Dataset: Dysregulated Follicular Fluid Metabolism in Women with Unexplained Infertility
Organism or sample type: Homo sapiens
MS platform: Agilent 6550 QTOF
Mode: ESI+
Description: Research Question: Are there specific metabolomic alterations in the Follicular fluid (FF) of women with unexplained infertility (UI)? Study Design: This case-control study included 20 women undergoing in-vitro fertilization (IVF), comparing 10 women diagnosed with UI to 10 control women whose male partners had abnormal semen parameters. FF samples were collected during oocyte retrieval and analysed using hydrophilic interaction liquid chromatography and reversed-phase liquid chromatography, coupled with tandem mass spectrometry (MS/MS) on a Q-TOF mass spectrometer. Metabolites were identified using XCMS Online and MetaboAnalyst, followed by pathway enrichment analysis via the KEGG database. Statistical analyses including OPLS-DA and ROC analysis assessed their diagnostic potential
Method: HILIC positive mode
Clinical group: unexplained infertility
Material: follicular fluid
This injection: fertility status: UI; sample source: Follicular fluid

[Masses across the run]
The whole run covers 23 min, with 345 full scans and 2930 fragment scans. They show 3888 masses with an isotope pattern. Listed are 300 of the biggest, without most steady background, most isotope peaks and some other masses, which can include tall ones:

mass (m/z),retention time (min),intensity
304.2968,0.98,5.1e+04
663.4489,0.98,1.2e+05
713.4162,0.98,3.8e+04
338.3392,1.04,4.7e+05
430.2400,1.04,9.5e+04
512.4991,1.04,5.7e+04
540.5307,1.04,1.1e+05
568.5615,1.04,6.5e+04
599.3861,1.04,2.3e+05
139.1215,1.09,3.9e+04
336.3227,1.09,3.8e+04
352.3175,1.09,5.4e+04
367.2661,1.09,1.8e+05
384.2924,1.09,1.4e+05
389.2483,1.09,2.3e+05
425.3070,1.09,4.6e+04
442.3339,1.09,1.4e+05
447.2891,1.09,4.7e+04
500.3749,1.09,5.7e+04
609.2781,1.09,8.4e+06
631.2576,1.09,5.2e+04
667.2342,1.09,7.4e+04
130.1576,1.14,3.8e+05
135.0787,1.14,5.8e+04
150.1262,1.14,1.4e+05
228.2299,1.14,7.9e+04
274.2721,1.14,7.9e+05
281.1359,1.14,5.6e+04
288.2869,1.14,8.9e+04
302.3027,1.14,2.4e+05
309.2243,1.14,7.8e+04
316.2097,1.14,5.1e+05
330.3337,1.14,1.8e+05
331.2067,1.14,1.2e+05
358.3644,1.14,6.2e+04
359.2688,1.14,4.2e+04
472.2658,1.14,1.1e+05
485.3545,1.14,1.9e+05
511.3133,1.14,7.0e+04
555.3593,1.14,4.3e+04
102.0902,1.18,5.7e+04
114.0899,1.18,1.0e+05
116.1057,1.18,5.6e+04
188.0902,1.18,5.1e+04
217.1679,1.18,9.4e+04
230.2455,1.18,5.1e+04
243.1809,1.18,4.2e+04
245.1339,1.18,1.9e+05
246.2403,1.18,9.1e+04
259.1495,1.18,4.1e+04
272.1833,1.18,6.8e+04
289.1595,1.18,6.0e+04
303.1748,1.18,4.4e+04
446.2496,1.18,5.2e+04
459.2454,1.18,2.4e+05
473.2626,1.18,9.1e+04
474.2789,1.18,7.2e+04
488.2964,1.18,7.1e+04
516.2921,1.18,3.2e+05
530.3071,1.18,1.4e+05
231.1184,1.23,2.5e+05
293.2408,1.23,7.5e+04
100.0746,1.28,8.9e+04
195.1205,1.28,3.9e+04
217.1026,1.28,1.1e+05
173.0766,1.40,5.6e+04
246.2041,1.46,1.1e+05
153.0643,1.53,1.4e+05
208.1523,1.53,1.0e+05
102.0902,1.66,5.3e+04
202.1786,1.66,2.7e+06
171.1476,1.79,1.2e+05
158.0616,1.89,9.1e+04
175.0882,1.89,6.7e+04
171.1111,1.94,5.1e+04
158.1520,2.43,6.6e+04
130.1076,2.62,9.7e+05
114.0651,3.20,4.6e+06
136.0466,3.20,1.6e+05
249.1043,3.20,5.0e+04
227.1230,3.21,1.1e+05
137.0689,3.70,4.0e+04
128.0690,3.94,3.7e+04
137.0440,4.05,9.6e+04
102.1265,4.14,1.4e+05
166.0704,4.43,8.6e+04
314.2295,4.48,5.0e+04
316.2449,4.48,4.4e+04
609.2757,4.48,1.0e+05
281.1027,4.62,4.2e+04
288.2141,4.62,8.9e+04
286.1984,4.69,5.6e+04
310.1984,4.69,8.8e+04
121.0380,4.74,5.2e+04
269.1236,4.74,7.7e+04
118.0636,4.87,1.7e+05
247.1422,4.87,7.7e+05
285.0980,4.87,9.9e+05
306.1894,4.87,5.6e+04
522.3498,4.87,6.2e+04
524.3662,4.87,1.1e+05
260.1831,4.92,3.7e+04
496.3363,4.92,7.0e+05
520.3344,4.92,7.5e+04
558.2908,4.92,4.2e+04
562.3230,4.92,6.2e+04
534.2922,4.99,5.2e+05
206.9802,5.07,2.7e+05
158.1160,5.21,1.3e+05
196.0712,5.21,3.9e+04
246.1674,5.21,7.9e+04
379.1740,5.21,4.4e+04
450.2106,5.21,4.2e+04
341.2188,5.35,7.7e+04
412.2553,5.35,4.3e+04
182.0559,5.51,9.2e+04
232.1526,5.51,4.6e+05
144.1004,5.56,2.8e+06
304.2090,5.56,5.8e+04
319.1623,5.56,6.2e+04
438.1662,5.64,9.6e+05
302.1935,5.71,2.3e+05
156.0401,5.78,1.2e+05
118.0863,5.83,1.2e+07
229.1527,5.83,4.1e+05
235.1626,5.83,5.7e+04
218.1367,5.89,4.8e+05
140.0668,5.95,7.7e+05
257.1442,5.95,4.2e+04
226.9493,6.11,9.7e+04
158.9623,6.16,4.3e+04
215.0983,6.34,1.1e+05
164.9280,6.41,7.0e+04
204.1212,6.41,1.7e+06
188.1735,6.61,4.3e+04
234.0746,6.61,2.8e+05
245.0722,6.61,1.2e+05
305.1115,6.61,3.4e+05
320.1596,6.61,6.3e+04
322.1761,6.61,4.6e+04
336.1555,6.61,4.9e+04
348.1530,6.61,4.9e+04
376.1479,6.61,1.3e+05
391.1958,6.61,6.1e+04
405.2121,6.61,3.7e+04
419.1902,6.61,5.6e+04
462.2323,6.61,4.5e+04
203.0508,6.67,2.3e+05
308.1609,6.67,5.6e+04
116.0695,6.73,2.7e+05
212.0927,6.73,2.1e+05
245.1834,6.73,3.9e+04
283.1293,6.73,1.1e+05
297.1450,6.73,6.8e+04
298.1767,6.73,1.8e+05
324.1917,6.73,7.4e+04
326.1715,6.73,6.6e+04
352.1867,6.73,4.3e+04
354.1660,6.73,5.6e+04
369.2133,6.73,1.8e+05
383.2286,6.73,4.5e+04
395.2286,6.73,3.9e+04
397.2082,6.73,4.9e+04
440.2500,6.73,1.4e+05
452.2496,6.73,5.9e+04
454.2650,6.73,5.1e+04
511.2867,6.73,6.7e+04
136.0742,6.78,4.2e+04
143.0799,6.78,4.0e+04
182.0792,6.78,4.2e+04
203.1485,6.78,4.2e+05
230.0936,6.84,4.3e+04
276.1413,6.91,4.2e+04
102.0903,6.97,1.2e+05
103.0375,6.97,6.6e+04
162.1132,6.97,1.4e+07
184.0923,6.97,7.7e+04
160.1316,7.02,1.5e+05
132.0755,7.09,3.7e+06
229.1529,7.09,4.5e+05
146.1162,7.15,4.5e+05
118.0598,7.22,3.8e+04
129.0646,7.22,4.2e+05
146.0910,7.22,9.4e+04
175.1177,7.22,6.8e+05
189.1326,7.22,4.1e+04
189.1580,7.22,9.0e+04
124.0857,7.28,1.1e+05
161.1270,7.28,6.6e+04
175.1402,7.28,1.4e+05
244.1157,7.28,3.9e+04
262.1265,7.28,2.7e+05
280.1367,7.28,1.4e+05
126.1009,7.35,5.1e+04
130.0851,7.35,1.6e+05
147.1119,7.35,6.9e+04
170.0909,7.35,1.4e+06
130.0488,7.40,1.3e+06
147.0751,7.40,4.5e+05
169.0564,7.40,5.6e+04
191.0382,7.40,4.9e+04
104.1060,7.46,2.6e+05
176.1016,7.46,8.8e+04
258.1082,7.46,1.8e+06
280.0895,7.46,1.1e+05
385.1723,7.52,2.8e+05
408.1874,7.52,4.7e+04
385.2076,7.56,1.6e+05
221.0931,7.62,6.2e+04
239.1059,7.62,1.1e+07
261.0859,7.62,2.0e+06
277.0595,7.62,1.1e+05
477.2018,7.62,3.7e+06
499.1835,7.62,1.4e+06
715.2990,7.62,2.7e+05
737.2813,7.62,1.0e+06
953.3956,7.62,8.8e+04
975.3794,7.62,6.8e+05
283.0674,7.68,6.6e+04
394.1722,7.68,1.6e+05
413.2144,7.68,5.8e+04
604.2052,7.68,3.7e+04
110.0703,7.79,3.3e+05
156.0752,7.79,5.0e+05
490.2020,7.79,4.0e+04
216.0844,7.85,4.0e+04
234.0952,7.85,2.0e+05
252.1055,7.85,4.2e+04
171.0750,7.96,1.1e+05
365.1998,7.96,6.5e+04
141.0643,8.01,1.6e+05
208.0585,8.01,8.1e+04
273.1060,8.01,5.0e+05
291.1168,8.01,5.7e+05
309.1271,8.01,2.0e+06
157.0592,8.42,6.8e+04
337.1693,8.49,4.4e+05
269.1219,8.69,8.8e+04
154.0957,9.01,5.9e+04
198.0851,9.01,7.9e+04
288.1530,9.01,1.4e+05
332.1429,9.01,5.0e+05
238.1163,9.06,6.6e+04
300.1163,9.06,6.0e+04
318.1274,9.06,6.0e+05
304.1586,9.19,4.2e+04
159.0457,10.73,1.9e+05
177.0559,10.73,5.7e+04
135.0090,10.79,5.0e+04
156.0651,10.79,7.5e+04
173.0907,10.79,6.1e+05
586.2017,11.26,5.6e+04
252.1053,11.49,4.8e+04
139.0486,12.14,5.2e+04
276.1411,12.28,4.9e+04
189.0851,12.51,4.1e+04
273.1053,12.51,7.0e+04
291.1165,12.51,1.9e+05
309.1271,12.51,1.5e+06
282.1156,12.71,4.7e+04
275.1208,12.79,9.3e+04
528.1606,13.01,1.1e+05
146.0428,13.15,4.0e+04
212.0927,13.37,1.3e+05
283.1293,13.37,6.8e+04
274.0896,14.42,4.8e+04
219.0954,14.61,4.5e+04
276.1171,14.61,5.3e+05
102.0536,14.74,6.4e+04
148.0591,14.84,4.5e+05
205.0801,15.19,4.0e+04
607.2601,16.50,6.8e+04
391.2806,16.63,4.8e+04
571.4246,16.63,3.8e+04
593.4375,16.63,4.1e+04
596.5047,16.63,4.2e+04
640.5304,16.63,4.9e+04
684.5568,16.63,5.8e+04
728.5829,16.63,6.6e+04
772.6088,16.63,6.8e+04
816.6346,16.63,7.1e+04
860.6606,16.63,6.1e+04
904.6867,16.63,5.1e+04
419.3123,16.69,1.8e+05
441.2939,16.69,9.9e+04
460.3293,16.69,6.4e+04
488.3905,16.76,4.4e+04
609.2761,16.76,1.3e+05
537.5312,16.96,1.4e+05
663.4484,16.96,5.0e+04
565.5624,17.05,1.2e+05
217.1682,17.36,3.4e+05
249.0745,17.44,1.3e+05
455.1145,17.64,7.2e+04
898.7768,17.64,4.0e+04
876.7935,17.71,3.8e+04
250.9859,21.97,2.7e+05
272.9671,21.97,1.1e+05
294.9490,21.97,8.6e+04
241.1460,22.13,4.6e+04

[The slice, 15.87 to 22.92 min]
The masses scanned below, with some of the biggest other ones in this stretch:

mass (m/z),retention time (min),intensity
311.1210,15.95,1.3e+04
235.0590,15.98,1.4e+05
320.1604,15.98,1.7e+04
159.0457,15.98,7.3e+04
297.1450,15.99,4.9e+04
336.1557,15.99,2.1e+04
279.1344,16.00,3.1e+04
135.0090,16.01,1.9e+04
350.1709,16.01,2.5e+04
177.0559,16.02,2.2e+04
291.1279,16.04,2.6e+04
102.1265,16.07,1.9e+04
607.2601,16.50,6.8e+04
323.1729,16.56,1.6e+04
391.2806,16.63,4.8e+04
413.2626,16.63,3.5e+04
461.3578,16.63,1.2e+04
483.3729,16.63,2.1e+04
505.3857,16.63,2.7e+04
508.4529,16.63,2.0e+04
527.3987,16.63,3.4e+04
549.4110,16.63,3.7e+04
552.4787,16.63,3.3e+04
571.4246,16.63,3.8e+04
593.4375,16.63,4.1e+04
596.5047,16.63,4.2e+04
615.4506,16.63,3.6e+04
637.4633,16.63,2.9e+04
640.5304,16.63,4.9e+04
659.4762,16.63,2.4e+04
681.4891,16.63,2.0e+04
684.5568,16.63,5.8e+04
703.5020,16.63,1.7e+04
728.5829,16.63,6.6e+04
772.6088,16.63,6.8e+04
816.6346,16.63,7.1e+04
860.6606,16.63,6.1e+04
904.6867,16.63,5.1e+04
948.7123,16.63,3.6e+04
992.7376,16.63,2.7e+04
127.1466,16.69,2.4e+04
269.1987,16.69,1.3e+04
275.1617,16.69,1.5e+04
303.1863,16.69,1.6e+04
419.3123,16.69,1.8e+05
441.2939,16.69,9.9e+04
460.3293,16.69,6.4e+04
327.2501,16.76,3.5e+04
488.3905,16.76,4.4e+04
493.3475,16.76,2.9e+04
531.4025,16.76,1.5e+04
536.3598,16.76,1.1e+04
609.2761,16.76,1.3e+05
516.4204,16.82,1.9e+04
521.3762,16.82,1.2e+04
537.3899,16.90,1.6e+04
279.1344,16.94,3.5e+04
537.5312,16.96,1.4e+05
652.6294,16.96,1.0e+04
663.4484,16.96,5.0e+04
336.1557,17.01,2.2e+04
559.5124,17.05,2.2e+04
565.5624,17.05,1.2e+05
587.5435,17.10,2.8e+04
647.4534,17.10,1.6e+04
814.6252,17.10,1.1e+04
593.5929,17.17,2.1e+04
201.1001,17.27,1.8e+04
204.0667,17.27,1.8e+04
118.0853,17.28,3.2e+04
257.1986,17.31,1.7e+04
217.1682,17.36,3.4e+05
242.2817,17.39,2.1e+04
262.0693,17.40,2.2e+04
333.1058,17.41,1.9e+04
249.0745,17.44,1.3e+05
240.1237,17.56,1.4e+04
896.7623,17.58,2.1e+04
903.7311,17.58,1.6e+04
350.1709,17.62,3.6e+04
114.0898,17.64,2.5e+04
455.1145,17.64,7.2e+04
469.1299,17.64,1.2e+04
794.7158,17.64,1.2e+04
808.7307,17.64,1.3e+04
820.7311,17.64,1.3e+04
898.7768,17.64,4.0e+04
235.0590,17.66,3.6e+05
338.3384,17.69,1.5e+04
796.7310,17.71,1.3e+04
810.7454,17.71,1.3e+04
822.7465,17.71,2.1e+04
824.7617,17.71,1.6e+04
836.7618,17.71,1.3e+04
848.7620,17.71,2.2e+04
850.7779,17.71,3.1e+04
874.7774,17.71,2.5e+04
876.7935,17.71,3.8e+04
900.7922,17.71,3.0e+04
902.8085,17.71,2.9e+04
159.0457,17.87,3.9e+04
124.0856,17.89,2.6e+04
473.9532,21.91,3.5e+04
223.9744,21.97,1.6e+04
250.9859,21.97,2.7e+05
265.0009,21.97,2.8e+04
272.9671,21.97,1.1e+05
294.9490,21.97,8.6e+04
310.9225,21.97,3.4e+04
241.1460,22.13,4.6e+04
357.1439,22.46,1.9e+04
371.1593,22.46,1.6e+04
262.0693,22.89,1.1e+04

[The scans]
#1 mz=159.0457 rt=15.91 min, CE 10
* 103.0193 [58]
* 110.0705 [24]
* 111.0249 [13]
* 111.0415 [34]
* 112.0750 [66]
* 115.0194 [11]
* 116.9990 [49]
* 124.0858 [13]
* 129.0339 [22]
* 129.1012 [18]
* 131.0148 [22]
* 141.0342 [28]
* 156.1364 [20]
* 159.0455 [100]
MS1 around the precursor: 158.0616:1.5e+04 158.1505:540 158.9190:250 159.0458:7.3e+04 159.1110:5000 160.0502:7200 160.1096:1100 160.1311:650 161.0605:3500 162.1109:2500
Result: Precursor loses H2O to 141.0342, C2H4 to 131.0148, C3H6 to 116.9990, CH4S to 111.0415. Small ions: 112.0750 C6H10NO+.

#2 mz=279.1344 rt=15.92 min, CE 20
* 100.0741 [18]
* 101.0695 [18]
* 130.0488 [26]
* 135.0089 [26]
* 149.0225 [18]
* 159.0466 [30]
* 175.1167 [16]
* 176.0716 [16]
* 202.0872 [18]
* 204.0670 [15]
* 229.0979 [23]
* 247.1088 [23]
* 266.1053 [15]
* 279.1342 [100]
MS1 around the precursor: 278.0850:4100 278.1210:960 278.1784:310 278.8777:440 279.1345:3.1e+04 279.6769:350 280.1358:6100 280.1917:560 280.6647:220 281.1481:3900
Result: Precursor loses CH4O to 247.1088. Small ions: 130.0488 C5H8NO3+, 101.0695 C4H9N2O+.

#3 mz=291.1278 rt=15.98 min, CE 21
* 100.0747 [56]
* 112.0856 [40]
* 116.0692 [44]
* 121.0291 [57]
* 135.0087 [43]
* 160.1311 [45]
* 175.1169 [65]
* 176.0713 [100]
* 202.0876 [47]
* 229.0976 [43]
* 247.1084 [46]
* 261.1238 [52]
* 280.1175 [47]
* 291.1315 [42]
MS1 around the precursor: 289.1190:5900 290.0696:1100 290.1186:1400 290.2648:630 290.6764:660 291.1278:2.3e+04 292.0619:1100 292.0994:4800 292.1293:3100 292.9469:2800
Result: C10H19N4O6+; most likely C10H18N4O6 as [M+H]+. No structure assigned.

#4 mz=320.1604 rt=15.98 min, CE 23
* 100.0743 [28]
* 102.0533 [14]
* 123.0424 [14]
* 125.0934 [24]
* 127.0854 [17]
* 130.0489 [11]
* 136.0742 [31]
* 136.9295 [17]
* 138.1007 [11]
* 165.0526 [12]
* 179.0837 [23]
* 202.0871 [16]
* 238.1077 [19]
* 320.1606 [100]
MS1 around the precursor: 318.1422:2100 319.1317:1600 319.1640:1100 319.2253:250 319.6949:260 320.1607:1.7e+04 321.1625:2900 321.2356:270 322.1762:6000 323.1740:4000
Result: Small ions: 138.1007 C7H12N3+, 130.0489 C5H8NO3+, 102.0533 C4H8NO2+.

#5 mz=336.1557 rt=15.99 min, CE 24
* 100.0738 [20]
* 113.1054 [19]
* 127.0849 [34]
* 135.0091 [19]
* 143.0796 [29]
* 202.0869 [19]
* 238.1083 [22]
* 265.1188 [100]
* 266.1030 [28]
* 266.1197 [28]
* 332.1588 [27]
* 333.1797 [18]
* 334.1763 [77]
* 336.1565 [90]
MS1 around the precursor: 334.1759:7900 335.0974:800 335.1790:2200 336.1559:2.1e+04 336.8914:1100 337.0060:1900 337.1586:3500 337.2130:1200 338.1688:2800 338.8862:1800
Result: Small ions: 143.0796 C6H11N2O2+, 113.1054 C6H13N2+.

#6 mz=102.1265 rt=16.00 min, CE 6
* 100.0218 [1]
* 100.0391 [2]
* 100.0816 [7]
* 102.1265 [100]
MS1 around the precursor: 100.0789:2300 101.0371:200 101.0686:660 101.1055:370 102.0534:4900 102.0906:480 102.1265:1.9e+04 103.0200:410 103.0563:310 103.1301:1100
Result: Best ion formula, uncertain: C6H16N+. May be an in-source fragment.

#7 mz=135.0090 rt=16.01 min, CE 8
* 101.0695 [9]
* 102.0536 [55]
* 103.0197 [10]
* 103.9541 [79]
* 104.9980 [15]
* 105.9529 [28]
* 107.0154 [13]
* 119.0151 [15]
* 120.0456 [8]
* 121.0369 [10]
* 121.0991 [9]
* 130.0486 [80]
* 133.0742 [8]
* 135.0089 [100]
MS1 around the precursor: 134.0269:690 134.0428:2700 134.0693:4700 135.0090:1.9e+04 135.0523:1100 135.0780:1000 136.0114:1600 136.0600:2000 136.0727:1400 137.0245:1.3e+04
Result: Precursor loses CO to 107.0154, CH2O to 104.9980.

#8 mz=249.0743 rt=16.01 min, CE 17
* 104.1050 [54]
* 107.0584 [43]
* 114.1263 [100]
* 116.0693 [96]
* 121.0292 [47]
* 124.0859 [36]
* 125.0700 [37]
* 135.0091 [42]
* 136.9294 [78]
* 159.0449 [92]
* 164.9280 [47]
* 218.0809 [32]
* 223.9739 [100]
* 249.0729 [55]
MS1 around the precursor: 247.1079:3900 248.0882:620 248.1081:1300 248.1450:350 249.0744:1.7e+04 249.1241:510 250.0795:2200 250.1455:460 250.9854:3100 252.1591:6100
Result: Small ions: 116.0693 C5H10NO2+.

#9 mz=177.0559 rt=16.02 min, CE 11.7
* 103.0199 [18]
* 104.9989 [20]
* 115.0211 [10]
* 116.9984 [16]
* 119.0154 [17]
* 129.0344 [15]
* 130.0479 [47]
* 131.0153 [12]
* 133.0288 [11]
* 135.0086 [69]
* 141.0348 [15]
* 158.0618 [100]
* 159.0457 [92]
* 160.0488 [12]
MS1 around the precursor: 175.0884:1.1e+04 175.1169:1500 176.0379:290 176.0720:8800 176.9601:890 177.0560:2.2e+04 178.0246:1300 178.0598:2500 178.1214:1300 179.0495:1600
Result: Probably not a sample metabolite as such: aluminium adduct ion, AlC5H12NO4+. A better scan would help confirm this.

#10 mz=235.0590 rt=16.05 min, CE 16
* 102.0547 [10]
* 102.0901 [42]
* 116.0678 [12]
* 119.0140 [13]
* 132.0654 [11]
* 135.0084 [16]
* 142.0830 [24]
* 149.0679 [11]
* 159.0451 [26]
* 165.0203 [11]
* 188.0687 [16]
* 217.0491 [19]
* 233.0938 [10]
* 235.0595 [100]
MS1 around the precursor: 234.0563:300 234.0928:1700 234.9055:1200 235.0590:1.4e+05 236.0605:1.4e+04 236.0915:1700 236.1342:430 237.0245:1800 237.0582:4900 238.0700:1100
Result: Precursor loses H2O to 217.0491. Small ions: 102.0547 C4H8NO2+.

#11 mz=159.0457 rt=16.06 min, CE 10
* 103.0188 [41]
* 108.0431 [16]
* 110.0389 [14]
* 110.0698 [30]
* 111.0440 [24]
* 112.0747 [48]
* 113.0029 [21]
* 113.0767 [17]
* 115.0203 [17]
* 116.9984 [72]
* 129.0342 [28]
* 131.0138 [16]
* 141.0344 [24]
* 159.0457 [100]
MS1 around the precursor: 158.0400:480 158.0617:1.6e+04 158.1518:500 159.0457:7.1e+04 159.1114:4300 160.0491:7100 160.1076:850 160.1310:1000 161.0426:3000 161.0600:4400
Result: Precursor loses H2O to 141.0344, CH2O to 129.0342, C3H6 to 116.9984, C2H6O to 113.0029. Small ions: 111.0440 C6H7O2+, 110.0698 C5H8N3+.

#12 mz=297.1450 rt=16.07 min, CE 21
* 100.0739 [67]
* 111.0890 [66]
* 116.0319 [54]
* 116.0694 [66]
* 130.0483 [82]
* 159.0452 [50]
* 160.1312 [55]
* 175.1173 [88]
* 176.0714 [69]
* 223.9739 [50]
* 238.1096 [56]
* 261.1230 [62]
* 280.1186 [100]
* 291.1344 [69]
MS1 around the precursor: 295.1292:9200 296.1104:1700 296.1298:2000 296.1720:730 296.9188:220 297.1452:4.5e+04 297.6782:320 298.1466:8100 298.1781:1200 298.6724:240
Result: Precursor loses NH3 to 280.1186, 2 H2O to 261.1230. Small ions: 116.0694 C5H10NO2+.

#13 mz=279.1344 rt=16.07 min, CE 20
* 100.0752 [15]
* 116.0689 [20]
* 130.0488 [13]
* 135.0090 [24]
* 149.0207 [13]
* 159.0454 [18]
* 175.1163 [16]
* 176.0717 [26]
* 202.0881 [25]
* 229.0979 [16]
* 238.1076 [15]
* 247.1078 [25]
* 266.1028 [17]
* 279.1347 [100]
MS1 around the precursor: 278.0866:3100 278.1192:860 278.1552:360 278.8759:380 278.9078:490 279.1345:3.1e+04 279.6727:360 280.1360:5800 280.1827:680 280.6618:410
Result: Precursor loses CH4O to 247.1078. Small ions: 130.0488 C5H8NO3+, 116.0689 C5H10NO2+, 100.0752 C5H10NO+.

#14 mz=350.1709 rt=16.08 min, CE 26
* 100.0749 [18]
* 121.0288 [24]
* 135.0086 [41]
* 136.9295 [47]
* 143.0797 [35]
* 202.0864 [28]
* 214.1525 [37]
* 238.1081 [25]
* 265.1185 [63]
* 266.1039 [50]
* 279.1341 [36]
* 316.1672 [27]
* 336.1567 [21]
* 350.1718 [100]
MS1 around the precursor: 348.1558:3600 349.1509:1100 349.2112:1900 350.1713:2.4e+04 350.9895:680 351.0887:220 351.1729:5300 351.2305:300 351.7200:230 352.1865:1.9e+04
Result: Small ions: 143.0797 C6H11N2O2+.

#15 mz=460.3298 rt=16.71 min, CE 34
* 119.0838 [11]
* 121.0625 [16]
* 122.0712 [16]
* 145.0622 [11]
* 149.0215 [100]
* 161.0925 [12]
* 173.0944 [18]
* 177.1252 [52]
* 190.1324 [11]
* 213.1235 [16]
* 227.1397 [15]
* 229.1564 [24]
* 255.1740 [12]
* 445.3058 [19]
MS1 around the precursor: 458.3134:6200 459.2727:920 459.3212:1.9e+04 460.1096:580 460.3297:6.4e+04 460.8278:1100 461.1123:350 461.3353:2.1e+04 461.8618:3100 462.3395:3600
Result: Small ions: 119.0838 C9H11+.

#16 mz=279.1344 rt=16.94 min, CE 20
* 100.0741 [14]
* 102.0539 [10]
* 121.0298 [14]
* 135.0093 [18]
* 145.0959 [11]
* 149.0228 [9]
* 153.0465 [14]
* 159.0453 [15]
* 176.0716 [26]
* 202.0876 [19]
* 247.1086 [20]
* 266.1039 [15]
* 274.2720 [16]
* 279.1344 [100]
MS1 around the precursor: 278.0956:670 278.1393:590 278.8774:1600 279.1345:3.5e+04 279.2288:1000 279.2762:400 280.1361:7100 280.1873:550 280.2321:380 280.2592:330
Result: Precursor loses CH4O to 247.1086. Candidate ion formulas, none certain: C11H23N2O4S+ 0.71. Top candidate: [M+H]+ of C11H22N2O4S. Assuming C11H23N2O4S+: assigned ions: 247.1086 C10H19N2O3S+, 202.0876 C9H16NO2S+, 176.0716 C7H14NO2S+, 159.0453 C7H11O2S+, 153.0465 C7H9N2S+, 149.0228 C8H5O3+, 145.0959 C6H13N2O2+, 121.0298 C4H9O2S+, 102.0539 C4H8NO2+, 100.0741 C5H10NO+.

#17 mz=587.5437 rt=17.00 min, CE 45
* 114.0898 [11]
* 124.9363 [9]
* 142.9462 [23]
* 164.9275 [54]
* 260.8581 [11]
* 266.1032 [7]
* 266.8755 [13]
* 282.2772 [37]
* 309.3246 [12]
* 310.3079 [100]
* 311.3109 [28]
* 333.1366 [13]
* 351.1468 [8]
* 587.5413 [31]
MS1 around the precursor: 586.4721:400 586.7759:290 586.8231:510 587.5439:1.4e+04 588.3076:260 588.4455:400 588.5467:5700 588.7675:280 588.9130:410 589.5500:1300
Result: [M+Na]+ of C36H72N2O2; a weak lead is N-[2-(hexadecanoylamino)ethyl]octadecanamide, CCCCCCCCCCCCCCCCCC(=O)NCCNC(=O)CCCCCCCCCCCCCCC or something close to it. Another ion of the same compound would help confirm this.
Fragment ions:
  587.5413 = C36H72N2NaO2+ (precursor)
  310.3079 = C20H40NO+
  309.3246 = C20H41N2+
  282.2772 = C18H36NO+
  114.0898 = C6H12NO+

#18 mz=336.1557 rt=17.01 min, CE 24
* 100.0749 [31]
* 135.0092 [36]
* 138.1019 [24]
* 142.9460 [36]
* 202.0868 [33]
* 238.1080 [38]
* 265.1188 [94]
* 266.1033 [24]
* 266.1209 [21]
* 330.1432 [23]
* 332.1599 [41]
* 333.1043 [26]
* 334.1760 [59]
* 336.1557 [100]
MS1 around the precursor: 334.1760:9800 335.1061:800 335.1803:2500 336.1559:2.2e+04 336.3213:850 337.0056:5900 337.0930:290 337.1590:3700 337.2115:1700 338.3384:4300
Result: Unknown.

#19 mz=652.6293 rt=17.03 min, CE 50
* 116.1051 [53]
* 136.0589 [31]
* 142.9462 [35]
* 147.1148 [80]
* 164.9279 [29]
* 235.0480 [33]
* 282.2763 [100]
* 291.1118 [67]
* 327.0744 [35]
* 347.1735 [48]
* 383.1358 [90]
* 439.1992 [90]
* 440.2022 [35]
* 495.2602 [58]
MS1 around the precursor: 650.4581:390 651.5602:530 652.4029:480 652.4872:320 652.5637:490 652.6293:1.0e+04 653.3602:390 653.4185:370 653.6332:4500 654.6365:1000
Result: Small ions: 147.1148 C11H15+.

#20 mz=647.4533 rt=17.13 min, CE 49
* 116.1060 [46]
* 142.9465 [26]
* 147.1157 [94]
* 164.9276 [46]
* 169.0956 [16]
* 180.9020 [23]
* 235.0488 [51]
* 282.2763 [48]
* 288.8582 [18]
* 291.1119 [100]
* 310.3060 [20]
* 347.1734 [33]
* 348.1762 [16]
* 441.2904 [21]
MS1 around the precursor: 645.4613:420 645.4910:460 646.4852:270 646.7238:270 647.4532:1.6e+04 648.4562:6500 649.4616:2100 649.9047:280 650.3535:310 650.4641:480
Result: Best ion formula, uncertain: C42H64O3P+. The call may need more than this one scan.

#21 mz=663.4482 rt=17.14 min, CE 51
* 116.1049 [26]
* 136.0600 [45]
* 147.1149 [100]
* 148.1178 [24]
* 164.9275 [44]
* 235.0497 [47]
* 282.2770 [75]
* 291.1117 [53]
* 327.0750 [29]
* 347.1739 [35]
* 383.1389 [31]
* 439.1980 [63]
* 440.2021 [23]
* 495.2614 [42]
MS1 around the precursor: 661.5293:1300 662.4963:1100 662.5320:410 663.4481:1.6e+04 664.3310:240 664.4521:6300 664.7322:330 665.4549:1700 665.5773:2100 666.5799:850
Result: [M+H]+ of C42H63O4P; a weak lead is Tris(2,4-di-tert-butylphenyl)phosphate, CC(C)(C)c1ccc(OP(=O)(Oc2ccc(C(C)(C)C)cc2C(C)(C)C)Oc2ccc(C(C)(C)C)cc2C(C)(C)C)c(C(C)(C)C)c1 or something close to it.

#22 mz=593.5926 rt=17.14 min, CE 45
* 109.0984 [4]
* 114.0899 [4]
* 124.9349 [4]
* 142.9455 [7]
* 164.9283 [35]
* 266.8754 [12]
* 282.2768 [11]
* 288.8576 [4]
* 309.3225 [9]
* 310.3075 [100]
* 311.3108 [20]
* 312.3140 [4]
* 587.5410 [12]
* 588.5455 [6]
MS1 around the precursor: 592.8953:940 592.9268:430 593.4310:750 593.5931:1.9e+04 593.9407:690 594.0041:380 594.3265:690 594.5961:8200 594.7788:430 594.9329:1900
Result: Best ion formula, uncertain: C38H77N2O2+.
Fragment ions:
  310.3075 = C20H40NO+
  309.3225 = C20H41N2+
  282.2768 = C18H36NO+
  114.0899 = C6H12NO+
Chance of each structure for C38H76N2O2 [M+H]+:
  CCCCCCCCCCCCCCCCCC(=O)NCCNC(=O)CCCCCCCCCCCCCCCCC, p=0.20
  N-(2-aminoethyl)-N-octadecanoyloctadecanamide, CCCCCCCCCCCCCCCCCC(=O)N(CCN)C(=O)CCCCCCCCCCCCCCCCC, p=0.06
  other, p=0.74

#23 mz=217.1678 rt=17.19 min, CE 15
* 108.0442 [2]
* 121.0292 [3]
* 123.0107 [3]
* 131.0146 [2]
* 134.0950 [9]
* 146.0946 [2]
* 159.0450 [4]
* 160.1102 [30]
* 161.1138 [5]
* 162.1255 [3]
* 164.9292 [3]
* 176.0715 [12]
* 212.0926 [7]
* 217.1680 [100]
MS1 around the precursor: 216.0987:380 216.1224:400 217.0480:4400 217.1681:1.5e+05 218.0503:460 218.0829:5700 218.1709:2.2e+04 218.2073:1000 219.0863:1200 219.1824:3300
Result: Best ion formula, uncertain: C14H21N2+. The call may need more than this one scan.
Fragment ions:
  217.1680 = C14H21N2+ (precursor)
  162.1255 = C11H16N+
  160.1102 = C11H14N+
  146.0946 = C10H12N+
  134.0950 = C9H12N+

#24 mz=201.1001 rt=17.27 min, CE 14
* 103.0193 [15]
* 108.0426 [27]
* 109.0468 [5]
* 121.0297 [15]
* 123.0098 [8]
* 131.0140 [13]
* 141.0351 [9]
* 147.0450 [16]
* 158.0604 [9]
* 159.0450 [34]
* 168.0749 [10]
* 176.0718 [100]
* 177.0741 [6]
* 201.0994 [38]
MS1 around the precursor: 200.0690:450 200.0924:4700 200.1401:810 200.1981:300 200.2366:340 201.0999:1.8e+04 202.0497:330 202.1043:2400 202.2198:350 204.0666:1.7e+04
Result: Best ion formula, uncertain: C12H13N2O+. The call may need more than this one scan. Some main peaks are unassigned, so the spectrum may be mixed.

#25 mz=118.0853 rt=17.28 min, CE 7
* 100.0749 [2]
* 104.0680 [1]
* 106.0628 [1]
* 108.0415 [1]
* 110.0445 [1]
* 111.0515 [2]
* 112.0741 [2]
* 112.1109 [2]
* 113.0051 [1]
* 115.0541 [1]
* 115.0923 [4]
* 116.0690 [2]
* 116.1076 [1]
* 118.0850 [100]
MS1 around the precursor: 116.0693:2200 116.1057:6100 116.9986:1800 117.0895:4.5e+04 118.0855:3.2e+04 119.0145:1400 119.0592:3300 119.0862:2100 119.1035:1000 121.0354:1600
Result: Best ion formula, uncertain: C5H12NO2+.

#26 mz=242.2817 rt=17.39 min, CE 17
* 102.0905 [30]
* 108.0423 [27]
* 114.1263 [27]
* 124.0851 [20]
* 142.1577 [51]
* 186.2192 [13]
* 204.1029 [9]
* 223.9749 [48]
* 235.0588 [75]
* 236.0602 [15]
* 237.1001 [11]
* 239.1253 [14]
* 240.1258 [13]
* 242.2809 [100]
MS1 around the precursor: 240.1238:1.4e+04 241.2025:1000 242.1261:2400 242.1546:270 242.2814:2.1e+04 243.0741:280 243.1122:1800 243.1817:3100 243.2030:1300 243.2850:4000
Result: Best ion formula, uncertain: C16H36N+. A better scan would help confirm this. Some main peaks are unassigned, so the spectrum may be mixed.

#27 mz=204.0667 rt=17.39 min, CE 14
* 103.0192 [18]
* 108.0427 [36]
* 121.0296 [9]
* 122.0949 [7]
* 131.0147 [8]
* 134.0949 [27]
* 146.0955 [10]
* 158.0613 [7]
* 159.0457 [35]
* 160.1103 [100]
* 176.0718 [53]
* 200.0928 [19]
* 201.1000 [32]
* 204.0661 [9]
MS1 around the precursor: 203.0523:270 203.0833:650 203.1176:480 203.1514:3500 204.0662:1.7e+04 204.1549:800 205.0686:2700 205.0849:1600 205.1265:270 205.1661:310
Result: Precursor loses CO to 176.0718, CH3NO to 159.0457. Small ions: 122.0949 C8H12N+.

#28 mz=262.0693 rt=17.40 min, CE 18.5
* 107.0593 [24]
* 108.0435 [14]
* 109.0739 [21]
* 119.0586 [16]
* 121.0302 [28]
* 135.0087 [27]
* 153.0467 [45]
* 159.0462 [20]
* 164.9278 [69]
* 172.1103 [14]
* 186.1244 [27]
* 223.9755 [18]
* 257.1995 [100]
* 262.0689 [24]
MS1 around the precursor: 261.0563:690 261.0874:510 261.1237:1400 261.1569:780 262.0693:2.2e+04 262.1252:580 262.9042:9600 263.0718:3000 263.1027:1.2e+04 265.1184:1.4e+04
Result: Small ions: 119.0586 C7H7N2+, 107.0593 C6H7N2+.

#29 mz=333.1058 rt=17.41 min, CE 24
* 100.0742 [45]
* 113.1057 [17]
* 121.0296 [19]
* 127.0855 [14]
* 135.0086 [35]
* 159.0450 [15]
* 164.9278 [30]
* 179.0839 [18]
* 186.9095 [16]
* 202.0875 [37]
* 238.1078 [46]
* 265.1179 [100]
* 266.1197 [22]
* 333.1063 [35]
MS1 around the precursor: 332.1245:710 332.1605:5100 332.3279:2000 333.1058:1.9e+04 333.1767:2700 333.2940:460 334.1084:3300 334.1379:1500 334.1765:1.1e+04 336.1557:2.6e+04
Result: Small ions: 113.1057 C6H13N2+.

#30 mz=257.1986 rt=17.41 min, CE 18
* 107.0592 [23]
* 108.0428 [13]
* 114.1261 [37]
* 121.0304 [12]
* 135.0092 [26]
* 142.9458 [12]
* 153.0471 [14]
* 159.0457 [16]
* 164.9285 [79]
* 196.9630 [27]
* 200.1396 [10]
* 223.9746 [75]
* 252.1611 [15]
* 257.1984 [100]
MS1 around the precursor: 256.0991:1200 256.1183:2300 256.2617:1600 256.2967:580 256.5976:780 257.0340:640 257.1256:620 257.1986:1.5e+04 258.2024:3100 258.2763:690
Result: Small ions: 114.1261 C7H16N+, 107.0592 C6H7N2+.

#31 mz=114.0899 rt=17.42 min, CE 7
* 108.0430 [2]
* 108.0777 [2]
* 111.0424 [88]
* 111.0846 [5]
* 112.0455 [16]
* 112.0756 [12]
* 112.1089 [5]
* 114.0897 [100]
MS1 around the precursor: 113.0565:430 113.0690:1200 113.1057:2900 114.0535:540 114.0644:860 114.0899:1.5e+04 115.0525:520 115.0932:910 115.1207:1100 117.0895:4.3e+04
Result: Best ion formula, uncertain: C6H12NO+. May be an in-source fragment.

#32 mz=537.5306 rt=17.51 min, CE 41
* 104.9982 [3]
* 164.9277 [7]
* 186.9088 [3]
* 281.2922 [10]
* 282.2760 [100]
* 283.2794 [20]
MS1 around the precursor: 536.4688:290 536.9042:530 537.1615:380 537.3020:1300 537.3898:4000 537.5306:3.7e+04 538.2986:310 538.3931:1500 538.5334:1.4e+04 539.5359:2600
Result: [M+H]+ of C34H68N2O2; a weak lead is N-[2-(hexadecanoylamino)ethyl]hexadecanamide, CCCCCCCCCCCCCCCC(=O)NCCNC(=O)CCCCCCCCCCCCCCC or something close to it. Likely class: Fatty Acyls. A better scan would help confirm this.
Fragment ions:
  282.2760 = C18H36NO+
  281.2922 = C18H37N2+

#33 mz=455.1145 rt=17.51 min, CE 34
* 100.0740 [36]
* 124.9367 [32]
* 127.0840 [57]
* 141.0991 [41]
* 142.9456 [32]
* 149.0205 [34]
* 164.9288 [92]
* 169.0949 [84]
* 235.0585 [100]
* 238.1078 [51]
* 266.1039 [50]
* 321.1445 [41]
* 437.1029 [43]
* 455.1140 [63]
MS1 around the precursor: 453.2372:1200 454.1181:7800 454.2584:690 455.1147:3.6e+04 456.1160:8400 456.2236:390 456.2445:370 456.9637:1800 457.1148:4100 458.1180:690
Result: Precursor loses H2O to 437.1029.

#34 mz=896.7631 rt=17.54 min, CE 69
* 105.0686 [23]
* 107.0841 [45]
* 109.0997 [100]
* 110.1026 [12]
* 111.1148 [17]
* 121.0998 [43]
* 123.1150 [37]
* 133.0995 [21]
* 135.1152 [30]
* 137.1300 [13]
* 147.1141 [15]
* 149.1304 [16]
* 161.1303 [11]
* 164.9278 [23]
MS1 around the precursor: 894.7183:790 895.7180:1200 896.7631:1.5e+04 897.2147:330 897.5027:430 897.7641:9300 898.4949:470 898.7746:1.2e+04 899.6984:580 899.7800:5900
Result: Best ion formula, uncertain: C57H102NO6+.
Fragment ions:
  161.1303 = C12H17+
  149.1304 = C11H17+
  135.1152 = C10H15+
  133.0995 = C10H13+
  123.1150 = C9H15+
  121.0998 = C9H13+
  109.0997 = C8H13+
  107.0841 = C8H11+
  105.0686 = C8H9+

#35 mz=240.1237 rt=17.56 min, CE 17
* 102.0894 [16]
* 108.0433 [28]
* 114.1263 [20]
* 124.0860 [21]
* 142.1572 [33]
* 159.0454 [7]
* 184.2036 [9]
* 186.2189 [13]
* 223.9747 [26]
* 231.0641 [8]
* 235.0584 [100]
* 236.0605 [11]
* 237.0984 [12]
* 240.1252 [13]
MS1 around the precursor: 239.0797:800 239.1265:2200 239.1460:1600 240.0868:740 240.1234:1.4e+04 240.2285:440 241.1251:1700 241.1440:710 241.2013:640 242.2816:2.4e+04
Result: Small ions: 142.1572 C9H20N+, 114.1263 C7H16N+.

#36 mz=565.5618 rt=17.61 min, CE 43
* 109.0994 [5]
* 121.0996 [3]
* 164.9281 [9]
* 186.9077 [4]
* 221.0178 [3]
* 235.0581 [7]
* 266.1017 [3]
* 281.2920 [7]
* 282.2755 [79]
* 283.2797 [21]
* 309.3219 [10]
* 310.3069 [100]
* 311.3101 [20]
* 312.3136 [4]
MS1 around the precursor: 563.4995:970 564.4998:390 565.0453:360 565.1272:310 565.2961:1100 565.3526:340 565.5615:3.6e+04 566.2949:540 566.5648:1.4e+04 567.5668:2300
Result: This mass peaks at the same time as that of scan 17, and together they fit one molecule, C36H72N2O2, as [M+Na]+ there and [M+H]+ here. [M+H]+ of C36H72N2O2; a weak lead is N-[2-(hexadecanoylamino)ethyl]octadecanamide, CCCCCCCCCCCCCCCCCC(=O)NCCNC(=O)CCCCCCCCCCCCCCC or something close to it. Likely class: Fatty Acyls.
Fragment ions:
  310.3069 = C20H40NO+
  282.2755 = C18H36NO+
  281.2920 = C18H37N2+
  109.0994 = C8H13+

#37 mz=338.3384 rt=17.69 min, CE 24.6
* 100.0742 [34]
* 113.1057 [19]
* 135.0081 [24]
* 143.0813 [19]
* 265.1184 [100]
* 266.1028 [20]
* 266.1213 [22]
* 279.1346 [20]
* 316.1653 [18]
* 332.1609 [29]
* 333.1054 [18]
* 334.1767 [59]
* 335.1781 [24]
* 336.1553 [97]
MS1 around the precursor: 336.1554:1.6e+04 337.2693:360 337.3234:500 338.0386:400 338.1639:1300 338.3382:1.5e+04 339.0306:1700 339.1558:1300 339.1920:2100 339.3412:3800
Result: Best ion formula, uncertain: C22H44NO+. A better scan would help confirm this. Some main peaks are unassigned, so the spectrum may be mixed.

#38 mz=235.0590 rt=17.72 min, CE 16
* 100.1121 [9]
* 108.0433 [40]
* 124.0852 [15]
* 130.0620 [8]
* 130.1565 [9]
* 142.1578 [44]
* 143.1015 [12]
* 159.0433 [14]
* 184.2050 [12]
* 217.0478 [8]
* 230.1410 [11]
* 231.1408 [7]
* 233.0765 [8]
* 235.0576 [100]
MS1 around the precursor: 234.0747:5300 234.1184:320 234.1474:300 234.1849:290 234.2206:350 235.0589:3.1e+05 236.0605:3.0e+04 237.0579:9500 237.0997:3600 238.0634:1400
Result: Precursor loses H2O to 217.0478. Small ions: 124.0852 C6H10N3+.

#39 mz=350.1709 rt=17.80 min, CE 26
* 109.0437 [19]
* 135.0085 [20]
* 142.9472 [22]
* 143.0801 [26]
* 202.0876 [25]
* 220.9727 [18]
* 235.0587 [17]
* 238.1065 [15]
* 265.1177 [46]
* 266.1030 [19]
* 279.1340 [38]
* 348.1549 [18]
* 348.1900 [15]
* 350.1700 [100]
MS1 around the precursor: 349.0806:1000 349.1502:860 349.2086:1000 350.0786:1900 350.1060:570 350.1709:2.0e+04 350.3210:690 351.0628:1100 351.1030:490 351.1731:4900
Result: Small ions: 143.0801 C6H11N2O2+.

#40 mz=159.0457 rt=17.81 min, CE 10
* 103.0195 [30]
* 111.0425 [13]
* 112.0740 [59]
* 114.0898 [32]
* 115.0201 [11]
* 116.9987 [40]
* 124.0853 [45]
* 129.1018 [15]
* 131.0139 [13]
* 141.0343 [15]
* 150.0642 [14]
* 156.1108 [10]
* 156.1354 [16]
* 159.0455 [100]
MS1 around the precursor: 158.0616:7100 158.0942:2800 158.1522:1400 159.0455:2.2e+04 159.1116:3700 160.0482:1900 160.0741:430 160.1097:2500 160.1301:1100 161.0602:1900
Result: Precursor loses H2O to 141.0343, C2H4 to 131.0139, C3H6 to 116.9987, CH4S to 111.0425.

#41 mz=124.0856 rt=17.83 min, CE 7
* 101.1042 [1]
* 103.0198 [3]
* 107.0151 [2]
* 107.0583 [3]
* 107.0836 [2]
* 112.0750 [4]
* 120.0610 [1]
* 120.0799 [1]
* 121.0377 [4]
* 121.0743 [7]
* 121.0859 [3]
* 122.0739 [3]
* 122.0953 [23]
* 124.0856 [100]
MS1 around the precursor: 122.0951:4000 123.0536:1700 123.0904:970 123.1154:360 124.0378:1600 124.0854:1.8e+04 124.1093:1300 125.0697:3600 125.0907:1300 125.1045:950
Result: Best ion formula, uncertain: C6H10N3+. The call may need more than this one scan.

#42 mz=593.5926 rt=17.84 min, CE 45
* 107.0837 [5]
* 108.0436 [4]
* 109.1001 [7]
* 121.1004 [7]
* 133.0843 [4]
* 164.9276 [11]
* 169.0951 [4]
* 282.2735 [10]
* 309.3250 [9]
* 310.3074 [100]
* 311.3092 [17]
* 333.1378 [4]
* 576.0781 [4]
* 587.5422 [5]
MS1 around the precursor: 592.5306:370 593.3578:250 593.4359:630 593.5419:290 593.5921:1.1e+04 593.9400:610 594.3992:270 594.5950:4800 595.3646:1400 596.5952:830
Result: C38H77N2O2+; most likely C38H76N2O2 as [M+H]+. No structure assigned.
Fragment ions:
  310.3074 = C20H40NO+
  309.3250 = C20H41N2+
  121.1004 = C9H13+
  109.1001 = C8H13+
  108.0436 = C6H6NO+
  107.0837 = C8H11+
Chance of each structure for C38H76N2O2 [M+H]+:
  CCCCCCCCCCCCCCCCCC(=O)NCCNC(=O)CCCCCCCCCCCCCCCCC, p=0.11
  other, p=0.89

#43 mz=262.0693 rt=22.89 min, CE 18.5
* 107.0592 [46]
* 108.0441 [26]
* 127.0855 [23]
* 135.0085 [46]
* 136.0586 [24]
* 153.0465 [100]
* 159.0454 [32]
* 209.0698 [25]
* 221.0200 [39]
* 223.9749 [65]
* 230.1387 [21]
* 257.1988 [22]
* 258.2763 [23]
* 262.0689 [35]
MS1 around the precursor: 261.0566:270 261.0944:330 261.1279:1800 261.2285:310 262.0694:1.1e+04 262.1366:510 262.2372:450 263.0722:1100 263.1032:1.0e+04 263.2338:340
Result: Small ions: 108.0441 C6H6NO+, 107.0592 C6H7N2+.

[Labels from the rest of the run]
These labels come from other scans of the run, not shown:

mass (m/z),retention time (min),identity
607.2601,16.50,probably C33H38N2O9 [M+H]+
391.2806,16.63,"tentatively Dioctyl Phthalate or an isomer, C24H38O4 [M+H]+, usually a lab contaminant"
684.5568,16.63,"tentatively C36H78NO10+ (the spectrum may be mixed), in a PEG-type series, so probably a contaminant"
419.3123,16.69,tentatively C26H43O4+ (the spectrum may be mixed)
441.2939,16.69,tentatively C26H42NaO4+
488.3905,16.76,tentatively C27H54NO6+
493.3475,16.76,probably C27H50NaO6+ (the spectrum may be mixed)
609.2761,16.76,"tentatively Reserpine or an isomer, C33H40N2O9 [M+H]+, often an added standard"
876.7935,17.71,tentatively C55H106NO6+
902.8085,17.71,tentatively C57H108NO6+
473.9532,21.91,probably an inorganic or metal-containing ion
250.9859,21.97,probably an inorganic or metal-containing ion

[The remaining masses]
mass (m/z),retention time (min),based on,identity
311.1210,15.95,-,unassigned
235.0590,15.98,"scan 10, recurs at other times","unassigned (perhaps background, or a peak's tail)"
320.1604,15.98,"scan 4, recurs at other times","unassigned (perhaps background, or a peak's tail)"
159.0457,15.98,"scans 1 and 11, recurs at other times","unassigned (perhaps background, or a peak's tail)"
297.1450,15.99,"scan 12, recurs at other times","unassigned (perhaps background, or a peak's tail)"
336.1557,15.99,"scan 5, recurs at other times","unassigned (perhaps background, or a peak's tail)"
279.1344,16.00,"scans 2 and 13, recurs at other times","unassigned (perhaps background, or a peak's tail)"
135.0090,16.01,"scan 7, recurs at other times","unassigned (perhaps background, or a peak's tail)"
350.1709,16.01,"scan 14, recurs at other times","unassigned (perhaps background, or a peak's tail)"
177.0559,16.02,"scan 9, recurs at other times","probably an aluminium adduct ion (perhaps background, or a peak's tail)"
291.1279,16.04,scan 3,probably C10H18N4O6 [M+H]+
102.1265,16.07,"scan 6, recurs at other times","tentatively C6H16N+ (perhaps background, or a peak's tail)"
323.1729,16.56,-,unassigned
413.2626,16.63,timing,"probably [M+Na]+ of the molecule that gives 391.2806 (tentatively Dioctyl Phthalate or an isomer), usually a lab contaminant"
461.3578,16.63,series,"likely an ethoxylated polymer, one of a series with steps of C2H4O"
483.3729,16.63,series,"likely an ethoxylated polymer, one of a series with steps of C2H4O"
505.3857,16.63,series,"likely an ethoxylated polymer, one of a series with steps of C2H4O"
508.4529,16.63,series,"likely an ethoxylated polymer, one of a series with steps of C2H4O"
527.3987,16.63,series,"likely an ethoxylated polymer, one of a series with steps of C2H4O"
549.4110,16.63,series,"likely an ethoxylated polymer, one of a series with steps of C2H4O"
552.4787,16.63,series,"likely an ethoxylated polymer, one of a series with steps of C2H4O"
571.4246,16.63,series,"likely an ethoxylated polymer, one of a series with steps of C2H4O"
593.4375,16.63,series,"likely an ethoxylated polymer, one of a series with steps of C2H4O"
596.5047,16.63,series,"likely an ethoxylated polymer, one of a series with steps of C2H4O"
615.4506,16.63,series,"likely an ethoxylated polymer, one of a series with steps of C2H4O"
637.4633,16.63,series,"likely an ethoxylated polymer, one of a series with steps of C2H4O"
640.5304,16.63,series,"likely an ethoxylated polymer, one of a series with steps of C2H4O"
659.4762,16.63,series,"likely an ethoxylated polymer, one of a series with steps of C2H4O"
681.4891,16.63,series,"likely an ethoxylated polymer, one of a series with steps of C2H4O"
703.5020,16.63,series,"likely an ethoxylated polymer, one of a series with steps of C2H4O"
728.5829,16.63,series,"likely an ethoxylated polymer, one of a series with steps of C2H4O"
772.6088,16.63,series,"likely an ethoxylated polymer, one of a series with steps of C2H4O"
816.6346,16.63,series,"likely an ethoxylated polymer, one of a series with steps of C2H4O"
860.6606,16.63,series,"likely an ethoxylated polymer, one of a series with steps of C2H4O"
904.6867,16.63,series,"likely an ethoxylated polymer, one of a series with steps of C2H4O"
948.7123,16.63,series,"likely an ethoxylated polymer, one of a series with steps of C2H4O"
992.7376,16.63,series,"likely an ethoxylated polymer, one of a series with steps of C2H4O"
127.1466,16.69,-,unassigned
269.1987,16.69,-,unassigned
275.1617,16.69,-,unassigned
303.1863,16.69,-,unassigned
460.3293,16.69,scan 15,unassigned
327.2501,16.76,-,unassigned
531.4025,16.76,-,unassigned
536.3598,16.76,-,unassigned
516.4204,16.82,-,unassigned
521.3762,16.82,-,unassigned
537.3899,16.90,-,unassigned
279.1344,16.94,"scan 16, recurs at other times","unassigned (perhaps background, or a peak's tail)"
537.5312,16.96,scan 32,"tentatively N-[2-(hexadecanoylamino)ethyl]hexadecanamide or an isomer, C34H68N2O2 [M+H]+, usually a lab contaminant"
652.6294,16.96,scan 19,unassigned
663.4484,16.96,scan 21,"tentatively Tris(2,4-di-tert-butylphenyl)phosphate or an isomer, C42H63O4P [M+H]+, usually a lab contaminant"
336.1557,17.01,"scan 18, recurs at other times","unassigned (perhaps background, or a peak's tail)"
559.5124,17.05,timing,"probably [M+Na]+ of the molecule that gives 537.5312 (tentatively N-[2-(hexadecanoylamino)ethyl]hexadecanamide or an isomer), usually a lab contaminant"
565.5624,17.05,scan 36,"tentatively N-[2-(hexadecanoylamino)ethyl]octadecanamide or an isomer, C36H72N2O2 [M+H]+, usually a lab contaminant"
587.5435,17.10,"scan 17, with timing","probably [M+Na]+ of the molecule that gives 565.5624 (tentatively N-[2-(hexadecanoylamino)ethyl]octadecanamide or an isomer), usually a lab contaminant"
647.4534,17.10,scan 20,tentatively C42H64O3P+
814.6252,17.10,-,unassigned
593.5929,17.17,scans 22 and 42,probably C38H76N2O2 [M+H]+
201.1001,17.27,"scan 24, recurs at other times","tentatively C12H13N2O+ (the spectrum may be mixed) (perhaps background, or a peak's tail)"
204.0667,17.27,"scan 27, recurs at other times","unassigned (perhaps background, or a peak's tail)"
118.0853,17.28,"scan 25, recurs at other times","tentatively C5H12NO2+ (perhaps background, or a peak's tail)"
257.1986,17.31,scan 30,unassigned
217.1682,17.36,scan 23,tentatively C14H21N2+
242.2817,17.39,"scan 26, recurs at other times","tentatively C16H36N+ (the spectrum may be mixed) (perhaps background, or a peak's tail)"
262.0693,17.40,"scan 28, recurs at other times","unassigned (perhaps background, or a peak's tail)"
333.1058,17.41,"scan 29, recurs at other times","unassigned (perhaps background, or a peak's tail)"
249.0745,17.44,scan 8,unassigned
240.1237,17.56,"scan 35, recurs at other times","unassigned (perhaps background, or a peak's tail)"
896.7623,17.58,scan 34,tentatively C57H102NO6+
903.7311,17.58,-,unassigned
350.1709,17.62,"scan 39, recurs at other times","unassigned (perhaps background, or a peak's tail)"
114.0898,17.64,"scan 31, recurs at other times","tentatively C6H12NO+ (perhaps background, or a peak's tail)"
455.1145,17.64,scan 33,unassigned
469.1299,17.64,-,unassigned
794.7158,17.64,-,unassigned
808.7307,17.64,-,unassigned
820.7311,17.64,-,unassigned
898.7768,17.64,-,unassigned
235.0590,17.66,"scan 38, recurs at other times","unassigned (perhaps background, or a peak's tail)"
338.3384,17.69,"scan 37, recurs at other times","tentatively C22H44NO+ (the spectrum may be mixed) (perhaps background, or a peak's tail)"
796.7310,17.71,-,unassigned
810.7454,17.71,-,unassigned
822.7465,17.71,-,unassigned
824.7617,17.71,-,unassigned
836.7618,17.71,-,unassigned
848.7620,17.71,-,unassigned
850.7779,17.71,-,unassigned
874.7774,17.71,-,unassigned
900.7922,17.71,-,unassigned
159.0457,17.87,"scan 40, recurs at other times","unassigned (perhaps background, or a peak's tail)"
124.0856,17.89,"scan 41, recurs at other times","tentatively C6H10N3+ (perhaps background, or a peak's tail)"
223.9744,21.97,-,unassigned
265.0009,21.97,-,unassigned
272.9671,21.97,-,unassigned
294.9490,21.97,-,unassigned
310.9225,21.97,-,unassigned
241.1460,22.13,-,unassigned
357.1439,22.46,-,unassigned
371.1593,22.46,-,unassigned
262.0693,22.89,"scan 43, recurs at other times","unassigned (perhaps background, or a peak's tail)"

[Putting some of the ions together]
- At 16.63 min, 2 masses probably come from one molecule, tentatively Dioctyl Phthalate or an isomer (C24H38O4), usually a lab contaminant: 391.2806 [M+H]+ and 413.2626 [M+Na]+.
- At 16.96 min, 2 masses probably come from one molecule, tentatively N-[2-(hexadecanoylamino)ethyl]hexadecanamide or an isomer (C34H68N2O2), usually a lab contaminant: 537.5312 [M+H]+ and 559.5124 [M+Na]+.
- At 17.05 min, 2 masses probably come from one molecule, tentatively N-[2-(hexadecanoylamino)ethyl]octadecanamide or an isomer (C36H72N2O2), usually a lab contaminant: 565.5624 [M+H]+ and 587.5435 [M+Na]+.